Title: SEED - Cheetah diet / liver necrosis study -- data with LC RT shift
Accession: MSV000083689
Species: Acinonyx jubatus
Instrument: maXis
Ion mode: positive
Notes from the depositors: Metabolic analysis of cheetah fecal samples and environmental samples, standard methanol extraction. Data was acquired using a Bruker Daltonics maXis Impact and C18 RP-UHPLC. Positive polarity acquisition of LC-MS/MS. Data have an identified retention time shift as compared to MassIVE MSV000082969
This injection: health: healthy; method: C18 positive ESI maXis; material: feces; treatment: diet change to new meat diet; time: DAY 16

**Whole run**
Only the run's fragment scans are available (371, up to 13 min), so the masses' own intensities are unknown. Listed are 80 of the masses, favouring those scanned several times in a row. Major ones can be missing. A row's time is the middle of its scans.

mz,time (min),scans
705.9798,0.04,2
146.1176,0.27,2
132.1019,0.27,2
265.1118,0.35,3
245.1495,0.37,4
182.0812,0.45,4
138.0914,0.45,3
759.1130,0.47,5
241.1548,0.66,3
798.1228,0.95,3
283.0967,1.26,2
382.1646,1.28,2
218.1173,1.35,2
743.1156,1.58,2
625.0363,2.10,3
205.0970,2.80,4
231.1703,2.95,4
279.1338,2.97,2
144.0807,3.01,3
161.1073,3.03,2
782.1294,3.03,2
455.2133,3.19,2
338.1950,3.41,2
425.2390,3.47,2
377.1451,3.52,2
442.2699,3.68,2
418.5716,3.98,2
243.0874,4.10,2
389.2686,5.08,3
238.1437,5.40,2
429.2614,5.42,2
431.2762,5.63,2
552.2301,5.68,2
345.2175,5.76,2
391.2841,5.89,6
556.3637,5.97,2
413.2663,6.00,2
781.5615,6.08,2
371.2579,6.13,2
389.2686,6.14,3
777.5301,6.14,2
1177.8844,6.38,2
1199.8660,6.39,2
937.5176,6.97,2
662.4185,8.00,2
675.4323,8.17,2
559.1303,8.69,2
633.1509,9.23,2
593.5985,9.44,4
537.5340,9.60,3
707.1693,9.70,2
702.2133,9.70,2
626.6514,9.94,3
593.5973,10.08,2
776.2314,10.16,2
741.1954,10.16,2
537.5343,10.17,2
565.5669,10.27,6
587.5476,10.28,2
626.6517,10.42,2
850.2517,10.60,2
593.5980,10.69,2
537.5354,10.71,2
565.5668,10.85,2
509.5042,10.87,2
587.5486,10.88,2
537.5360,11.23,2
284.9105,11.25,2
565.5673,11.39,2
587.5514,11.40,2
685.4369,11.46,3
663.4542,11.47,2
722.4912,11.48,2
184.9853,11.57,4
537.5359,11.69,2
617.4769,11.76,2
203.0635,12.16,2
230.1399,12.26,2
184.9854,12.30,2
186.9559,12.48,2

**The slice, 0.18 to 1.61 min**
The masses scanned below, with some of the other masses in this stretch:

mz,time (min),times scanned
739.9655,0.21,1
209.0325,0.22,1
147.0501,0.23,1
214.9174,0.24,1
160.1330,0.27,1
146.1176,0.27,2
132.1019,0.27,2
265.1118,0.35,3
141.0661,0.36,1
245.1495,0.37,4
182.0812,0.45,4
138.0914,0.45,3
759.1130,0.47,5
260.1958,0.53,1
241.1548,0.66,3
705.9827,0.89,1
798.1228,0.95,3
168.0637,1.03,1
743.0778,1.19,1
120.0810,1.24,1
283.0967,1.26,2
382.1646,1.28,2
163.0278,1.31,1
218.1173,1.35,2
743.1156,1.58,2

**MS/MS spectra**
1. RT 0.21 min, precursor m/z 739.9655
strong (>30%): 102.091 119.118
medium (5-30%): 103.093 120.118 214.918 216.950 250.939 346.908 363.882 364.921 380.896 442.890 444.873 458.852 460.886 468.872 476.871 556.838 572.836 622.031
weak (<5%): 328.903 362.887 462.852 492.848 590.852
By mass alone: 119.118 C5H15N2O+, 102.091 C5H12NO+. Formula: undetermined. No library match.

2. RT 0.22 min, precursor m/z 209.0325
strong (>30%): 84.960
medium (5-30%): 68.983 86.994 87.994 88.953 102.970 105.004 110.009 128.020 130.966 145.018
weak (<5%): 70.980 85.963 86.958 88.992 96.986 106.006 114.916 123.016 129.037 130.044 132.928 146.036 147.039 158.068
Reads as inorganic or metal-containing ion. (p = 0.80)

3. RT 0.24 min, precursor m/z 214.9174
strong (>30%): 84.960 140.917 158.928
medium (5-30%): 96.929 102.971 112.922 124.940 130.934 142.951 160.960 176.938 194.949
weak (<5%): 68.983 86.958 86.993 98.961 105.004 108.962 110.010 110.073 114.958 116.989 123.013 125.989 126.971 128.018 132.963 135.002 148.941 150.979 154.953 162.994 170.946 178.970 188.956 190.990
Reads as inorganic or metal-containing ion. (p = 0.80)

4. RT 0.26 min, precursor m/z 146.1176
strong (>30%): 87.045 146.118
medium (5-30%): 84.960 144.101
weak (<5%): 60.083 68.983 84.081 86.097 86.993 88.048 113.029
[M]+ of C7H16NO2; best candidate, uncertain: Acetylcholine, CC(=O)OCC[N+](C)(C)C. (p = 0.57).
Structure candidates for C7H16NO2 [M]+, most likely first:
Acetylcholine, CC(=O)OCC[N+](C)(C)C (0.57)
Deoxycarnitine, C[N+](C)(C)CCCC(=O)O (0.09)
not listed (0.34)
Annotated peaks:
m/z 87.045 C4H7O2+ loss of C3H9N
m/z 146.118 C7H16NO2+ precursor

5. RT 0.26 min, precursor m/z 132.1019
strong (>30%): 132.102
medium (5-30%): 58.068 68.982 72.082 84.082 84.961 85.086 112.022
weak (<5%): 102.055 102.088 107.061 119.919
The ion is C6H14NO2+. This scan alone may not settle the call.

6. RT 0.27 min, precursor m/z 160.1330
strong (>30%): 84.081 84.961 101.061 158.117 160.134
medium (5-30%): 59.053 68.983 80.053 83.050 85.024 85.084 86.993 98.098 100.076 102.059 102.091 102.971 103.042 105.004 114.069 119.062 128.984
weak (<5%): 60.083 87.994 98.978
The ion is C8H18NO2+. This scan alone may not settle the call.

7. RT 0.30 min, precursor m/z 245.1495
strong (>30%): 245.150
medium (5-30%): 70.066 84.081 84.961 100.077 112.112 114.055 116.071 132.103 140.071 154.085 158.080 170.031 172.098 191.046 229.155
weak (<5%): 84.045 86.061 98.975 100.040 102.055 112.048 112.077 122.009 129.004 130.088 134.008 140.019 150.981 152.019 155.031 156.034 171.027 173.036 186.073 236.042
Best ion formula, uncertain: C11H21N2O4+. This scan alone may not settle the call.

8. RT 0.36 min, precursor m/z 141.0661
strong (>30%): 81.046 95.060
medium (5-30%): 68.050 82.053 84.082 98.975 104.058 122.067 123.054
Ion C6H9N2O2+, likely [M+H]+ of C6H8N2O2; structure open. This scan alone may not settle the call. (p = 0.92).
Structure candidates for C6H8N2O2 [M+H]+, most likely first:
imidazole propionate, O=C(O)CCc1c[nH]cn1 (0.32)
1-hydroxy-3-(1H-imidazol-4-yl)propan-2-one, O=C(CO)Cc1c[nH]cn1 (0.03)
not listed (0.65)
Annotated peaks:
m/z 68.050 C4H6N+ loss of C2H3NO2
m/z 81.046 C4H5N2+ loss of C2H4O2
m/z 95.060 C5H7N2+ loss of CH2O2
m/z 123.054 C6H7N2O+ loss of H2O

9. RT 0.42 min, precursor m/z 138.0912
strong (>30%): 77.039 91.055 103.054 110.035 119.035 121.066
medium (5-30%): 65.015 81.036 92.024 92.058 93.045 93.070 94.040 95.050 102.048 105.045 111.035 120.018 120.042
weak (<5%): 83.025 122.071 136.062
The ion is C8H12NO+. This scan alone may not settle the call. (p = 0.98).
Annotated peaks:
m/z 77.039 C6H5+ loss of C2H7NO
m/z 91.055 C7H7+ loss of CH5NO
m/z 93.070 C7H9+ loss of CH3NO
m/z 94.040 C6H6O+•
m/z 95.050 C6H7O+ loss of C2H5N
m/z 103.054 C8H7+ loss of H2O + NH3
m/z 121.066 C8H9O+ loss of NH3

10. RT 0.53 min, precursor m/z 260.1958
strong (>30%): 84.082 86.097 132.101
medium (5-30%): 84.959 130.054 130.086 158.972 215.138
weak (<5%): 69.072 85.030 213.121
Best ion formula, uncertain: C12H26N3O3+. This scan alone may not settle the call. (p = 0.61).
Annotated peaks:
m/z 84.082 C5H10N+
m/z 86.097 C5H12N+
m/z 130.086 C6H12NO2+
m/z 132.101 C6H14NO2+

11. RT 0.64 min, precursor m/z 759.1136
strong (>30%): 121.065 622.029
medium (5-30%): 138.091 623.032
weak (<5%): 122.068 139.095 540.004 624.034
By mass alone: 138.091 C8H12NO+, 121.065 C8H9O+. Formula: undetermined. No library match.

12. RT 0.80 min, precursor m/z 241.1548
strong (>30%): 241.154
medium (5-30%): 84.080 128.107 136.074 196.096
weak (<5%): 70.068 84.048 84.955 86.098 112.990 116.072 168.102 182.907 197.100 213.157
The ion is C12H21N2O3+. This scan alone may not settle the call. (p = 0.97).
Annotated peaks:
m/z 84.080 C5H10N+
m/z 128.107 C7H14NO+
m/z 168.102 C9H14NO2+ loss of C3H7NO
m/z 196.096 C10H14NO3+ loss of C2H7N
m/z 241.154 C12H21N2O3+ precursor

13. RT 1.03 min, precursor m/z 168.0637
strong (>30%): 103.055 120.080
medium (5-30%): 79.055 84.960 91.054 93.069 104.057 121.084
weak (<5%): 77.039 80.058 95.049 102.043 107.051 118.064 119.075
By mass alone: 120.080 C8H10N+, 91.054 C7H7+. Formula: undetermined. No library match.

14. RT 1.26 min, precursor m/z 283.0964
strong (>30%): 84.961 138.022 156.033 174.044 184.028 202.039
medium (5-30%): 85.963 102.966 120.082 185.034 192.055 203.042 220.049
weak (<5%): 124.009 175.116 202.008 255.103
Probably not a sample metabolite as such: calcium adduct ion, CaC11H19N2O4+. (p = 0.78)

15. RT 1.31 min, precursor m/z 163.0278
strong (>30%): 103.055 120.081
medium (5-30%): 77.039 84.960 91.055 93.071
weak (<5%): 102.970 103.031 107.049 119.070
Formula: undetermined. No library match.

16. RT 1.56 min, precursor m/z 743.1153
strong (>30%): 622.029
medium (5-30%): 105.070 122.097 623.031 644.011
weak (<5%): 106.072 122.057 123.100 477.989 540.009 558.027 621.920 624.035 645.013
By mass alone: 122.097 C8H12N+, 105.070 C8H9+. Formula: undetermined. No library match.

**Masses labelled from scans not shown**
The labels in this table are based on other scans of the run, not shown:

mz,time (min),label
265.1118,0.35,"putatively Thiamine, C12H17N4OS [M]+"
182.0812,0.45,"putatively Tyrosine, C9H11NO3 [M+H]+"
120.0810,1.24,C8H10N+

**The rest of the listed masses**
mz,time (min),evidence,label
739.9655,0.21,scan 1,unknown
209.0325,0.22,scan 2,probably an inorganic or metal-containing ion
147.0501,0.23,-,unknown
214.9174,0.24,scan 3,probably an inorganic or metal-containing ion
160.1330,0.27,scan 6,probably C8H18NO2+
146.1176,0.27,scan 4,"tentatively Acetylcholine, C7H16NO2 [M]+"
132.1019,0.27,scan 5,probably C6H14NO2+
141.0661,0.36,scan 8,probably C6H8N2O2 [M+H]+
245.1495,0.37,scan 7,tentatively C11H21N2O4+
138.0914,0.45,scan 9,probably C8H12NO+
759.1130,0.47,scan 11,unknown
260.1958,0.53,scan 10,tentatively C12H26N3O3+
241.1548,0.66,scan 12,probably C12H21N2O3+
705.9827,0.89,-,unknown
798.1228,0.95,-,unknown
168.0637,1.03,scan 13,unknown
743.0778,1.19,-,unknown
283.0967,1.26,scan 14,probably a calcium adduct ion
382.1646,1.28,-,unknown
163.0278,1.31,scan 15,unknown
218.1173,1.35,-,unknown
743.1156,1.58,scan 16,unknown